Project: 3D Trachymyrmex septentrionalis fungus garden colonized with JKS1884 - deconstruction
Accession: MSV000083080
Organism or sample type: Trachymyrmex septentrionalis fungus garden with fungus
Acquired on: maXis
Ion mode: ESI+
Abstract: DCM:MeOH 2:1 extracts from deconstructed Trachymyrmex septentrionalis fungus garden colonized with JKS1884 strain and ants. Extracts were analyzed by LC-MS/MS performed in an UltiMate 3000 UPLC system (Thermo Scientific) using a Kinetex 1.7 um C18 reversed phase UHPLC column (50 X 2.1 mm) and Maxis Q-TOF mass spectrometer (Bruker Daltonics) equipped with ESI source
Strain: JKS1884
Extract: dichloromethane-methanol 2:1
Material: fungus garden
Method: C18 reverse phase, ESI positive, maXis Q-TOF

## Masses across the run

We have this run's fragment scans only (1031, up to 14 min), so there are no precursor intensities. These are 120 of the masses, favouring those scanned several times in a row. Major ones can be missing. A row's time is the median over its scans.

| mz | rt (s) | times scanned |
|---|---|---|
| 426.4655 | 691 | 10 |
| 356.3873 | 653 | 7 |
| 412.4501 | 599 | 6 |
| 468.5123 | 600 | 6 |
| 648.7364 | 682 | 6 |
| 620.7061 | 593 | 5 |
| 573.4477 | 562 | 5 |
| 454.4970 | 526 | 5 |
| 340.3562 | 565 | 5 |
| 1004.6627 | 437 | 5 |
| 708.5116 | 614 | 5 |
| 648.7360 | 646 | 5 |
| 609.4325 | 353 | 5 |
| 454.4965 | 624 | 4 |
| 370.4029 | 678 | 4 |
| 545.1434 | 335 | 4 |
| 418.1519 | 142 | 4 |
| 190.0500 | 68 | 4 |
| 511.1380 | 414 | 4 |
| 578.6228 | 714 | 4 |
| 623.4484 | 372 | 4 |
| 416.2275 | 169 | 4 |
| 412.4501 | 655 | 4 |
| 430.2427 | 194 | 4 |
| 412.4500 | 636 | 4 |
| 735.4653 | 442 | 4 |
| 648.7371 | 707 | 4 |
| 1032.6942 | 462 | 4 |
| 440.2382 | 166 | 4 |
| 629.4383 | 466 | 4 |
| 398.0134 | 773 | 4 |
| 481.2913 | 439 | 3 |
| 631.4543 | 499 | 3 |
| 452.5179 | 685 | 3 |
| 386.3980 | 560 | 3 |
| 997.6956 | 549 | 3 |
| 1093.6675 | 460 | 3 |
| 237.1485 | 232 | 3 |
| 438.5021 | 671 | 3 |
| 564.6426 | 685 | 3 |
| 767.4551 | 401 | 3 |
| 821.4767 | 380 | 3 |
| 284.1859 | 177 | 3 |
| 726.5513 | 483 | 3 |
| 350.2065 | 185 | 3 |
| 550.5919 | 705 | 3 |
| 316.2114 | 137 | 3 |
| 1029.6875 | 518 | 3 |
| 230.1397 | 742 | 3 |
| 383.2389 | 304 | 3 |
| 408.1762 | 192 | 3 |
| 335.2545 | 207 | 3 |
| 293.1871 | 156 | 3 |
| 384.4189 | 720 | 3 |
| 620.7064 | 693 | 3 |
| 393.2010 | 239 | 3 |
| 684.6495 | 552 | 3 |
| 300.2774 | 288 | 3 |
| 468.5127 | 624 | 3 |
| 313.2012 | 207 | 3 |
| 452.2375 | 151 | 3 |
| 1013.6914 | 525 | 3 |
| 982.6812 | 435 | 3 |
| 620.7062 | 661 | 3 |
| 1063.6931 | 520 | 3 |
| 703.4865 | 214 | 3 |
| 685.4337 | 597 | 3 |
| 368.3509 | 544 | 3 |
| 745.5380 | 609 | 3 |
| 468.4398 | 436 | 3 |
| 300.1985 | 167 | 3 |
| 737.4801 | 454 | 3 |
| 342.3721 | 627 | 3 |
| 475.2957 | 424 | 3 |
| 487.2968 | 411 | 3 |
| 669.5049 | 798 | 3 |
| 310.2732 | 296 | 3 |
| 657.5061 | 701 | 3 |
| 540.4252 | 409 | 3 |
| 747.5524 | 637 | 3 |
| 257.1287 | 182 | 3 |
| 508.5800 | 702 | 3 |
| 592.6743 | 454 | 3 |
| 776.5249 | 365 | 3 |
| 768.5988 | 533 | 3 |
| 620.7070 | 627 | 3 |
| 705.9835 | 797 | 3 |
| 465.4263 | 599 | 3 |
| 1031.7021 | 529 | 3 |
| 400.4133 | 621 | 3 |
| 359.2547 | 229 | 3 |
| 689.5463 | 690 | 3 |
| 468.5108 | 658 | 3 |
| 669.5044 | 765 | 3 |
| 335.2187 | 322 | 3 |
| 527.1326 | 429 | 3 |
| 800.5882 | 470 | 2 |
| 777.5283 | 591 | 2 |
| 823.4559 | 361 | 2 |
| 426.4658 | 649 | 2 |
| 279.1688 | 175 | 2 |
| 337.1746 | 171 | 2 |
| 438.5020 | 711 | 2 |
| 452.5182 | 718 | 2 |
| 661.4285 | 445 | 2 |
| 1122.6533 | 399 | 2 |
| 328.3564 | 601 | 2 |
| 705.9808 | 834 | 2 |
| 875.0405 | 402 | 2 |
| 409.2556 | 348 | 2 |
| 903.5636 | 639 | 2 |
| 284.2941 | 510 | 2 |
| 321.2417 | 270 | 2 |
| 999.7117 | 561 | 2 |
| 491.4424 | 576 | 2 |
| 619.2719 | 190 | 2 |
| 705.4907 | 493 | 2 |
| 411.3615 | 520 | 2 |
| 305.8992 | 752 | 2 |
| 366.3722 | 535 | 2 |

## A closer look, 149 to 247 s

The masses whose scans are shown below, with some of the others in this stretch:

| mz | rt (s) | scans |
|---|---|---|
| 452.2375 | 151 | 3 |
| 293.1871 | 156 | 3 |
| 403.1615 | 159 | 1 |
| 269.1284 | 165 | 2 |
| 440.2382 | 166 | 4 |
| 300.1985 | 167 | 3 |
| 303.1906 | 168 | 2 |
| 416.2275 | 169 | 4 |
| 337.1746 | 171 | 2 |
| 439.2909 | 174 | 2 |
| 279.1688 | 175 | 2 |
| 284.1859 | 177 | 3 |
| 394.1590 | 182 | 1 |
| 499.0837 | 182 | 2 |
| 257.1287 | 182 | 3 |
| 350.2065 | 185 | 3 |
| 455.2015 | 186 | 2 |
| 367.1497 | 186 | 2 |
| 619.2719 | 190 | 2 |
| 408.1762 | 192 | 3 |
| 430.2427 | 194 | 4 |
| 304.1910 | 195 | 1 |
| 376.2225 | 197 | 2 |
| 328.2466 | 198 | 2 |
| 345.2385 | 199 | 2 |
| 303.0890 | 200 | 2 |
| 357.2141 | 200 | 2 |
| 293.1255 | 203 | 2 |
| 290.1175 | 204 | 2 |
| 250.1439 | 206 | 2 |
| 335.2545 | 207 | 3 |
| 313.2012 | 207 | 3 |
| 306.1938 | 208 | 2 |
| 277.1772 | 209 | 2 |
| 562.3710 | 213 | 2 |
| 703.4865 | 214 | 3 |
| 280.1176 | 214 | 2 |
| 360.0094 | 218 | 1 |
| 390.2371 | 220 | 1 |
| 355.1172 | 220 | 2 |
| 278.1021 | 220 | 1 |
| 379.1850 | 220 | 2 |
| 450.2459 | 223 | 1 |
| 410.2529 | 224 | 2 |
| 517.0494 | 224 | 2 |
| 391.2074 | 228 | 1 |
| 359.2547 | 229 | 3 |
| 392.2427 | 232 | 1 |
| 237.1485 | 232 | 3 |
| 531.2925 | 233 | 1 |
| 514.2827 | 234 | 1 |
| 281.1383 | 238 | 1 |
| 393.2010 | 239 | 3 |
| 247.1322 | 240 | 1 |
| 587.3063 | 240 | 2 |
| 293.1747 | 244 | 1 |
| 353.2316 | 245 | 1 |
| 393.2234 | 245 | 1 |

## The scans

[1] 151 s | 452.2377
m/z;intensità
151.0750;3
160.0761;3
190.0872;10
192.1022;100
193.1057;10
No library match. Candidate ion formulas, none certain: C22H34N3O7+, score 0.20.

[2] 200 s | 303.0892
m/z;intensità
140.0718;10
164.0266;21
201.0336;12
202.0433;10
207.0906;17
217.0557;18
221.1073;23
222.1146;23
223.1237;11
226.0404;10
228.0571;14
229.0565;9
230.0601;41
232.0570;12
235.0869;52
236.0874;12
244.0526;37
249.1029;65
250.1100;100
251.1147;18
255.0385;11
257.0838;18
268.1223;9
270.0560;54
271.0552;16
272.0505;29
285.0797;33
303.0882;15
Ion C16H16ClN2O2+; neutral C16H15ClN2O2, RDBE 10; structure open.
Peak assignments:
164.0266 = C9H7ClN+ loss of C7H9NO2
201.0336 = C12H8ClN+•
221.1073 = C15H13N2+ loss of CH3ClO2
222.1146 = C15H14N2+•
223.1237 = C15H15N2+ loss of CHClO2
228.0571 = C14H11ClN+ loss of C2H5NO2
230.0601 = C13H11ClN2+•
235.0869 = C15H11N2O+
244.0526 = C14H11ClNO+ loss of C2H5NO
249.1029 = C16H13N2O+
250.1100 = C16H14N2O+•
257.0838 = C15H14ClN2+ loss of CH2O2
270.0560 = C15H11ClN2O+•
285.0797 = C16H14ClN2O+ loss of H2O
303.0882 = precursor

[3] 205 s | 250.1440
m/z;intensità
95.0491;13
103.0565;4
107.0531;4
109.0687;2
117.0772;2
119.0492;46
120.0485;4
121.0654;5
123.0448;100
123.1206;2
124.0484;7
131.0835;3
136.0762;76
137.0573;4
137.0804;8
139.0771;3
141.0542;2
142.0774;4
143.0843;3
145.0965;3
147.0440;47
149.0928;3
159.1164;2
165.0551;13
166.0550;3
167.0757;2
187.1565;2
Composition C14H20NO3+; not identified further. Likely class: Carboxylic acids and derivatives.
Peak assignments:
95.0491 = C6H7O+ loss of C8H13NO2
119.0492 = C8H7O+ loss of C6H13NO2
121.0654 = C8H9O+ loss of C6H11NO2
123.0448 = C7H7O2+ loss of C7H13NO
136.0762 = C8H10NO+ loss of C6H10O2
147.0440 = C9H7O2+ loss of C5H13NO
165.0551 = C9H9O3+ loss of C5H11N

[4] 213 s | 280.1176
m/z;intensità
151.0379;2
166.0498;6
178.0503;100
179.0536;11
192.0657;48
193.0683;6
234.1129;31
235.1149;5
Composition C14H18NO5+; not identified further. Likely class: Carboxylic acids and derivatives.
Peak assignments:
166.0498 = C8H8NO3+ loss of C6H10O2
178.0503 = C9H8NO3+ loss of C5H10O2
192.0657 = C10H10NO3+ loss of C4H8O2
234.1129 = C13H16NO3+ loss of CH2O2

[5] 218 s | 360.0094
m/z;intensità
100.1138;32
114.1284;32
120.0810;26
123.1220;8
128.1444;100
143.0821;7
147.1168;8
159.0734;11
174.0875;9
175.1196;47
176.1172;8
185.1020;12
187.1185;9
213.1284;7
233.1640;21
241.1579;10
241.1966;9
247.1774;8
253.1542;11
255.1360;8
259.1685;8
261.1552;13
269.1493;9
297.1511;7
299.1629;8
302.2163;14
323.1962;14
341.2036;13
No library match. No formula scored well. Small ions: 147.1168 C11H15+, 128.1444 C8H18N+, 120.0810 C8H10N+, 114.1284 C7H16N+. Commonly read as 120.0810 (phenylalanine immonium), though other structures fit.

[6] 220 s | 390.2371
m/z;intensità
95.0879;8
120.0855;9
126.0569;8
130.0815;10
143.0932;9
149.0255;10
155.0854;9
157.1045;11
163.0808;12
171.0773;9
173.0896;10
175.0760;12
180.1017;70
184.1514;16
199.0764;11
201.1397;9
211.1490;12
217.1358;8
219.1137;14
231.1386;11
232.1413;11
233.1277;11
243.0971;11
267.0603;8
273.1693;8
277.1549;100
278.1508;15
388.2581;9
C21H32N3O4+; most likely C21H31N3O4 as [M+H]+. No structure assigned. This scan alone may not settle the call.
Peak assignments:
155.0854 = C12H11+
171.0773 = C7H11N2O3+
175.0760 = C11H11O2+
180.1017 = C10H14NO2+
199.0764 = C13H11O2+ loss of C8H21N3O2
201.1397 = C13H17N2+ loss of C8H15NO4
211.1490 = C16H19+ loss of C5H13N3O4
219.1137 = C12H15N2O2+ loss of C9H17NO2
231.1386 = C15H19O2+ loss of C6H13N3O2
233.1277 = C13H17N2O2+ loss of C8H15NO2
277.1549 = C15H21N2O3+ loss of C6H11NO
278.1508 = C14H20N3O3+ loss of C7H12O
Structure candidates for C21H31N3O4 [M+H]+, most likely first:
COC(=O)C(Cc1ccccc1)NC(=O)C1CCCN1C(=O)C(N)CC(C)C (in silico), p=0.05
CCC(C)C(N)C(=O)N1CCCC1C(=O)NC(Cc1ccccc1)C(=O)OC (in silico), p=0.05
none of these, p=0.90

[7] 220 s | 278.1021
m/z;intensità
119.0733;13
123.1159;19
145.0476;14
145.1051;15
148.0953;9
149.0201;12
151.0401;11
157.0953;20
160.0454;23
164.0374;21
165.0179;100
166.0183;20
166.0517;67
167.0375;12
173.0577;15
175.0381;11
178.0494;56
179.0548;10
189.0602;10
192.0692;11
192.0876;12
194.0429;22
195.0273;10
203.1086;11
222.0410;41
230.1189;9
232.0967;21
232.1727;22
C14H16NO5+; most likely C14H15NO5 as [M+H]+. No structure assigned.

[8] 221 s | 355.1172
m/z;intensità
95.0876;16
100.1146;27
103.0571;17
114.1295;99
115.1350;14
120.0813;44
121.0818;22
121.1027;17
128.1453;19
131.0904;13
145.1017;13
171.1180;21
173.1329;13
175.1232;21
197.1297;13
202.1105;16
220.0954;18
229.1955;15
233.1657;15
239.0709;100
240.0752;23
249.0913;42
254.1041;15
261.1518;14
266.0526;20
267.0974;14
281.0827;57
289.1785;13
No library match. No formula scored well. Small ions: 173.1329 C13H17+, 171.1180 C13H15+, 145.1017 C11H13+, 120.0813 C8H10N+. Commonly read as 120.0813 (phenylalanine immonium), though other structures fit.

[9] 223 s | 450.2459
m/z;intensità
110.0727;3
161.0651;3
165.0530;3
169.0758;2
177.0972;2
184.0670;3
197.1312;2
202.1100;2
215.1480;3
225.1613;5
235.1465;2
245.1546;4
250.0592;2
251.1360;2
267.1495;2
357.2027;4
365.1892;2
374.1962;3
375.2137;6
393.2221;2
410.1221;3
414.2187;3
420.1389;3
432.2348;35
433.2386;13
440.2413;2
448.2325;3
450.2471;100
Best ion formula, uncertain: C22H37NNaO7+.
Peak assignments:
165.0530 = C7H10NaO3+
245.1546 = C16H21O2+
357.2027 = C20H30NaO4+ loss of C2H7NO3
375.2137 = C20H32NaO5+ loss of C2H5NO2
432.2348 = C22H35NNaO6+ loss of H2O
450.2471 = precursor

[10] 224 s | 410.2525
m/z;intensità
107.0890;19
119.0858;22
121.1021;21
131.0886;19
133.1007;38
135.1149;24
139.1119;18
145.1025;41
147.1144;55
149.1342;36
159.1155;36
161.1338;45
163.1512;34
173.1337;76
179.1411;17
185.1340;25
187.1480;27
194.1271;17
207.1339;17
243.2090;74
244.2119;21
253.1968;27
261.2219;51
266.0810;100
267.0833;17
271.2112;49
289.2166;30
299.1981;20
Best ion formula, uncertain: C22H36NO6+. This scan alone may not settle the call.

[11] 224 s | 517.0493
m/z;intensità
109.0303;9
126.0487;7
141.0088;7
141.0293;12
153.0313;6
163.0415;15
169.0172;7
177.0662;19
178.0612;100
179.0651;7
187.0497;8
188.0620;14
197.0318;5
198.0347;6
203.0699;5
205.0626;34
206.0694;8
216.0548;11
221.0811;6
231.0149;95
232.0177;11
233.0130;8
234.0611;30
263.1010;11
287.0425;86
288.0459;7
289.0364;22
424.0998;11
C20H22ClN2O8S2+; most likely C20H21ClN2O8S2 as [M+H]+. No structure assigned. Likely class: Phenols.
Peak assignments:
141.0293 = C5H5N2O3+
153.0313 = C5H10ClO3+
177.0662 = C9H9N2O2+
187.0497 = C10H7N2O2+
197.0318 = C5H10ClN2O4+
203.0699 = C12H11O3+
205.0626 = C9H14ClO3+
216.0548 = C5H14NO6S+
221.0811 = C12H13O4+
233.0130 = C8H9O6S+
Structure candidates for C20H21ClN2O8S2 [M+H]+, most likely first:
COc1ccc(C2SSC34CC5(O)C(Cl)C=CC(O)C5ON3C(=O)C2NC4=O)c(O)c1OC, p=0.41
COc1cc(C2SSC34CC5(O)C(Cl)C=CC(O)C5ON3C(=O)C2NC4=O)cc(O)c1OC, p=0.07
COc1cc(OC)c(O)c(C2SSC34CC5(O)C(Cl)C=CC(O)C5ON3C(=O)C2NC4=O)c1, p=0.06
none of these, p=0.46

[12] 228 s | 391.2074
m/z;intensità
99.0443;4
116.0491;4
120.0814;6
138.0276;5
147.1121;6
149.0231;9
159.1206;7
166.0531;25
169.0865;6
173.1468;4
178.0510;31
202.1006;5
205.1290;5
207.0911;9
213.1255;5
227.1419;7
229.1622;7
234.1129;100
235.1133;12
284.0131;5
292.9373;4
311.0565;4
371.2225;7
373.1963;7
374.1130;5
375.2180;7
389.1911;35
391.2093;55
Best ion formula, uncertain: C20H32NaO6+. This scan alone may not settle the call. Much of the strong signal is not assigned to this ion.

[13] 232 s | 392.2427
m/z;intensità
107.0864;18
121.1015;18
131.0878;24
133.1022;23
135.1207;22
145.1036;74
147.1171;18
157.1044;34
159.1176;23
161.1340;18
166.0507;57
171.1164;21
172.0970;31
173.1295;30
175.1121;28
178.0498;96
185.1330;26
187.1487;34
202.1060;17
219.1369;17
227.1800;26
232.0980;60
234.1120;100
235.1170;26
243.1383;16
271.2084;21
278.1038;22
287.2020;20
Best ion formula, uncertain: C22H34NO5+.
Peak assignments:
107.0864 = C8H11+
121.1015 = C9H13+
133.1022 = C10H13+
147.1171 = C11H15+
159.1176 = C12H15+
166.0507 = C8H8NO3+
171.1164 = C13H15+
172.0970 = C8H14NO3+
175.1121 = C12H15O+
178.0498 = C9H8NO3+
185.1330 = C14H17+
187.1487 = C14H19+
227.1800 = C17H23+ loss of C5H11NO5
232.0980 = C13H14NO3+ loss of C9H20O2
234.1120 = C13H16NO3+ loss of C9H18O2
243.1383 = C16H19O2+ loss of C6H15NO3
278.1038 = C14H16NO5+ loss of C8H18
287.2020 = C19H27O2+ loss of C3H7NO3

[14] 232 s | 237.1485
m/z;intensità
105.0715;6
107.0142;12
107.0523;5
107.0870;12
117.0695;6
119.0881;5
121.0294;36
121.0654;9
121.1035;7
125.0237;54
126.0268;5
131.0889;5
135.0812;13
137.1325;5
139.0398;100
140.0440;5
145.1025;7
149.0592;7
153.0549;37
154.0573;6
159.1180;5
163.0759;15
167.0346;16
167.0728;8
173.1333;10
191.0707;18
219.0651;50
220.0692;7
C14H21O3+; most likely C14H20O3 as [M+H]+. No structure assigned.
Peak assignments:
117.0695 = C9H9+ loss of C5H12O3
121.0294 = C7H5O2+ loss of C7H16O
121.0654 = C8H9O+ loss of C6H12O2
125.0237 = C6H5O3+ loss of C8H16
135.0812 = C9H11O+ loss of C5H10O2
137.1325 = C10H17+ loss of C4H4O3
139.0398 = C7H7O3+ loss of C7H14
149.0592 = C9H9O2+ loss of C5H12O
153.0549 = C8H9O3+ loss of C6H12
159.1180 = C12H15+ loss of C2H6O3
163.0759 = C10H11O2+ loss of C4H10O
173.1333 = C13H17+ loss of CH2O2 + H2O
Structure candidates for C14H20O3 [M+H]+, most likely first:
3-[(E)-dec-1-enyl]furan-2,5-dione, CCCCCCCCC=CC1=CC(=O)OC1=O, p=0.19
3-(8-methylnon-1-enyl)furan-2,5-dione, CC(C)CCCCCC=CC1=CC(=O)OC1=O, p=0.04
none of these, p=0.77

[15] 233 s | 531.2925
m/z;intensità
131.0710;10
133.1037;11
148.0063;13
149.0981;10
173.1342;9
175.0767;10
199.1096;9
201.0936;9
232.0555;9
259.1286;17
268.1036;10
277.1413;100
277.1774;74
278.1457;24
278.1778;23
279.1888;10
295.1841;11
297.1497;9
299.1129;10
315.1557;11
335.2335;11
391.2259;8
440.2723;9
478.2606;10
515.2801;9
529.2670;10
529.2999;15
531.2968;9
Composition C28H44NaO8+; not identified further. This scan alone may not settle the call.
Peak assignments:
131.0710 = C6H11O3+
199.1096 = C12H16NaO+
277.1413 = C14H22NaO4+
277.1774 = C15H26NaO3+
299.1129 = C14H19O7+
315.1557 = C17H24NaO4+
335.2335 = C22H32NaO+ loss of C6H12O7
391.2259 = C26H31O3+
531.2968 = precursor

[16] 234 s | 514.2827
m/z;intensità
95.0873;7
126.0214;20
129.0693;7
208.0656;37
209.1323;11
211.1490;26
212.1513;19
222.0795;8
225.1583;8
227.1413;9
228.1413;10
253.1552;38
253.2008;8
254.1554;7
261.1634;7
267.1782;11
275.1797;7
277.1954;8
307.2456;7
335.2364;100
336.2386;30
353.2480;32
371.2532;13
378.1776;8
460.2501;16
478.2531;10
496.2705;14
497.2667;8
C26H44NO7S+; most likely C26H43NO7S as [M+H]+. No structure assigned. Likely class: Steroids and steroid derivatives.
Peak assignments:
126.0214 = C2H8NO3S+
129.0693 = C10H9+
209.1323 = C16H17+
211.1490 = C16H19+
222.0795 = C8H16NO4S+
228.1413 = C12H22NOS+
254.1554 = C17H20NO+
261.1634 = C20H21+
267.1782 = C16H27OS+
275.1797 = C21H23+
277.1954 = C21H25+
307.2456 = C20H35S+
335.2364 = C24H31O+
353.2480 = C24H33O2+
Structure candidates for C26H43NO7S [M+H]+, most likely first:
7-oxo-taurodeoxycholate, CC(CCC(=O)NCCS(=O)(=O)O)C1CCC2C3C(=O)CC4CC(O)CCC4(C)C3CC(O)C12C, p=0.38
CC(CCC(=O)NCCS(=O)(=O)O)C1CCC2C3C(=CC(O)C12C)C1(C)CCC(O)CC1CC3O, p=0.04
CC(CCC(=O)NCCS(=O)(=O)O)C1CCC23C4C(CC(O)C12C)C1(C)CCC(O)CC1CC43O, p=0.04
none of these, p=0.54

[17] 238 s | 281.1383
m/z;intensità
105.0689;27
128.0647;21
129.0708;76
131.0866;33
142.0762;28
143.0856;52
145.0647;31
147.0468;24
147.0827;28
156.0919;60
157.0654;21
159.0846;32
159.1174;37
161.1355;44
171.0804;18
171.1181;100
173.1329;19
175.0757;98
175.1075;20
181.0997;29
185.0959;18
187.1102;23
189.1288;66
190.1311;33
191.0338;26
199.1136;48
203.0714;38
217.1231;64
Composition C15H21O5+; not identified further. This scan alone may not settle the call.

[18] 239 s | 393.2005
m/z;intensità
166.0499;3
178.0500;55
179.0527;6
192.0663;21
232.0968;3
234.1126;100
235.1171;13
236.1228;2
Best ion formula, uncertain: C20H29N2O6+.
Peak assignments:
178.0500 = C9H8NO3+
192.0663 = C10H10NO3+
234.1126 = C13H16NO3+ loss of C7H13NO3

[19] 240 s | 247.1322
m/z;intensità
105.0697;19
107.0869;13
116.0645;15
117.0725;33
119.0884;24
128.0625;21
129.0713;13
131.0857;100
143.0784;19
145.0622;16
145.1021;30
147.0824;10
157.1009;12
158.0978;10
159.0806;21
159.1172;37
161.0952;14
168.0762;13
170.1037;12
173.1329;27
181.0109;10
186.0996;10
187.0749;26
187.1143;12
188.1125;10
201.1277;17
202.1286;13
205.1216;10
Composition C15H19O3+; not identified further.
Peak assignments:
105.0697 = C8H9+ loss of C7H10O3
128.0625 = C10H8+•
131.0857 = C10H11+ loss of C5H8O3
145.1021 = C11H13+ loss of C4H6O3
157.1009 = C12H13+ loss of C3H6O3
159.0806 = C11H11O+ loss of C4H8O2
159.1172 = C12H15+ loss of C3H4O3
173.1329 = C13H17+ loss of C2H2O3
187.0749 = C12H11O2+ loss of C3H8O
201.1277 = C14H17O+ loss of CH2O2
205.1216 = C13H17O2+ loss of C2H2O

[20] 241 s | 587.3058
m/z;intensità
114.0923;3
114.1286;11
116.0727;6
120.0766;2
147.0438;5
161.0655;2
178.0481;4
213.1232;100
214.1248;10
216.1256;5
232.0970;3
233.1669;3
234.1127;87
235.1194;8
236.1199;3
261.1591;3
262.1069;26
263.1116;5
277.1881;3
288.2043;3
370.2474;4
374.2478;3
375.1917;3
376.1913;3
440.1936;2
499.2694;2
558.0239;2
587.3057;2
Best ion formula, uncertain: C30H43N4O8+. This ion alone may not settle the call.
Peak assignments:
114.1286 = C7H16N+
147.0438 = C9H7O2+
213.1232 = C10H17N2O3+
234.1127 = C13H16NO3+
235.1194 = C11H15N4O2+
262.1069 = C14H16NO4+
587.3057 = precursor

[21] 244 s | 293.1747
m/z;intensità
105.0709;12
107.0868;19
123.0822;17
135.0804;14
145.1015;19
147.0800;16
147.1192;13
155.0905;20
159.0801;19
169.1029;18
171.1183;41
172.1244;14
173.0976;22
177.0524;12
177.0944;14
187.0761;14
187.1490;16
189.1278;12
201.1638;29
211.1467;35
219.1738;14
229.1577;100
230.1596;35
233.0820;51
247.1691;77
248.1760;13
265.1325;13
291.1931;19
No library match. No formula scored well. Mass differences fit CH2O2 to 247.1691. Small ions: 145.1015 C11H13+, 105.0709 C8H9+.

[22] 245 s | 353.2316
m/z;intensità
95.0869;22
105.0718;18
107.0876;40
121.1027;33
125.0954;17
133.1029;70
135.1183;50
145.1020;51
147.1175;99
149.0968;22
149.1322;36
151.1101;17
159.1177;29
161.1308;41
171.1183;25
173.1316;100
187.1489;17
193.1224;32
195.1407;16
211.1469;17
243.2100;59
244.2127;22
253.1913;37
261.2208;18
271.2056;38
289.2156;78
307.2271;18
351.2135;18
C20H33O5+; most likely C20H32O5 as [M+H]+. No structure assigned.

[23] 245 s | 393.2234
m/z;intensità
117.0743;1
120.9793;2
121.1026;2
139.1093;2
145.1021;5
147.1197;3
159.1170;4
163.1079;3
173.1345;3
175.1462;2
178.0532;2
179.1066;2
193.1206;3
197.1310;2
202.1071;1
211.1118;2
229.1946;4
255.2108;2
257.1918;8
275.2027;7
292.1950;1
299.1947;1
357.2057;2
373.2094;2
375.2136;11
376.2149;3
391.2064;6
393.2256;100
Best ion formula, uncertain: C20H34NaO6+.
Peak assignments:
139.1093 = C7H16NaO+
145.1021 = C11H13+
159.1170 = C12H15+
179.1066 = C11H15O2+
193.1206 = C10H18NaO2+
211.1118 = C15H15O+
229.1946 = C17H25+
255.2108 = C19H27+
257.1918 = C18H25O+
375.2136 = C20H32NaO5+ loss of H2O
393.2256 = precursor
Structure candidates for C20H34O6 [M+Na]+, most likely first:
6-keto-PGF1a, CCCCCC(O)C=CC1C(O)CC(O)C1CC(=O)CCCCC(=O)O, p=0.07
TXB2, CCCCCC(O)C=CC1OC(O)CC(O)C1CC=CCCCC(=O)O, p=0.06
19-hydroxyprostaglandin H1, CC(O)CCCC(O)C=CC1C2CC(OO2)C1CCCCCCC(=O)O, p=0.04
none of these, p=0.83

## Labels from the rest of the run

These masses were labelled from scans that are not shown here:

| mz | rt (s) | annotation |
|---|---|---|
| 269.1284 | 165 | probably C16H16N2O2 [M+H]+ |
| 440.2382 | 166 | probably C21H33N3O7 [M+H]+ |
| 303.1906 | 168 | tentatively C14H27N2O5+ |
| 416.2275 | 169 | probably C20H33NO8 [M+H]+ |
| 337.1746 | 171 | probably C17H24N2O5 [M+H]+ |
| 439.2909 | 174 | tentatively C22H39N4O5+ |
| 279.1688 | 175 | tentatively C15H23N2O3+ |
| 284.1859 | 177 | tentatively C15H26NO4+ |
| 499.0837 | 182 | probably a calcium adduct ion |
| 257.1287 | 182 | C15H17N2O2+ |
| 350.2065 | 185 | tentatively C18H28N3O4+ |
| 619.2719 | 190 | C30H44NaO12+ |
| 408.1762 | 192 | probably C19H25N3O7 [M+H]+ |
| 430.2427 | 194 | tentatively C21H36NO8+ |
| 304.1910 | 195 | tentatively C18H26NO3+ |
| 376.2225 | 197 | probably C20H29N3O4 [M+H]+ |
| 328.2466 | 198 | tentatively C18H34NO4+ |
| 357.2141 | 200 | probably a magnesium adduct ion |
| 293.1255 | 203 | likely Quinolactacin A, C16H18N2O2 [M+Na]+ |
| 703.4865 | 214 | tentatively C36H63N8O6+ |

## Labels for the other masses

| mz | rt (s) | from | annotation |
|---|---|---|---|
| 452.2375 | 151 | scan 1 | unlabelled |
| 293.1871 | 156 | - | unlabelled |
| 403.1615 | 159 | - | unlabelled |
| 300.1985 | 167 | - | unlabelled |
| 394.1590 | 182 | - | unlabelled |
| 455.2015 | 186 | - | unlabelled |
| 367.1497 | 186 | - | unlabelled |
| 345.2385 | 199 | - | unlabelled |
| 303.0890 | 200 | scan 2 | C16H16ClN2O2+ |
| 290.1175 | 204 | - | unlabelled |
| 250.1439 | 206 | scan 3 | C14H20NO3+ |
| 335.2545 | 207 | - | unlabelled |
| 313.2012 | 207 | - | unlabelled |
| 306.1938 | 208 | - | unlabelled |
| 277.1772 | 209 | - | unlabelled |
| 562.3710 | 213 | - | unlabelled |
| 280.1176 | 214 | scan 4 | C14H18NO5+ |
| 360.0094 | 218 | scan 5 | unlabelled |
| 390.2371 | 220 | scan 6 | probably C21H31N3O4 [M+H]+ |
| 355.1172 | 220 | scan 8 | unlabelled |
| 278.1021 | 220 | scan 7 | probably C14H15NO5 [M+H]+ |
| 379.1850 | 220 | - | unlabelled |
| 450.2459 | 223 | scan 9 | tentatively C22H37NNaO7+ |
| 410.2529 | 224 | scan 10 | tentatively C22H36NO6+ |
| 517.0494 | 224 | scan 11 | probably C20H21ClN2O8S2 [M+H]+ |
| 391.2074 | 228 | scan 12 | tentatively C20H32NaO6+ (the spectrum may be mixed) |
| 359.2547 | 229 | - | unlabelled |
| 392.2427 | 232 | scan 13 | tentatively C22H34NO5+ |
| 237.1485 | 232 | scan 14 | probably C14H20O3 [M+H]+ |
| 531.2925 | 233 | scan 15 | probably C28H44NaO8+ |
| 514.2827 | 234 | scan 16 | probably C26H43NO7S [M+H]+ |
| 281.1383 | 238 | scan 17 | probably C15H21O5+ |
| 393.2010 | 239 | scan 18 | tentatively C20H29N2O6+ |
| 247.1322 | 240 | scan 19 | C15H19O3+ |
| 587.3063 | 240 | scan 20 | tentatively C30H43N4O8+ |
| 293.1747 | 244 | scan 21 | unlabelled |
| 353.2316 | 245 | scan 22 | probably C20H32O5 [M+H]+ |
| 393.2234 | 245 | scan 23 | tentatively C20H34NaO6+ |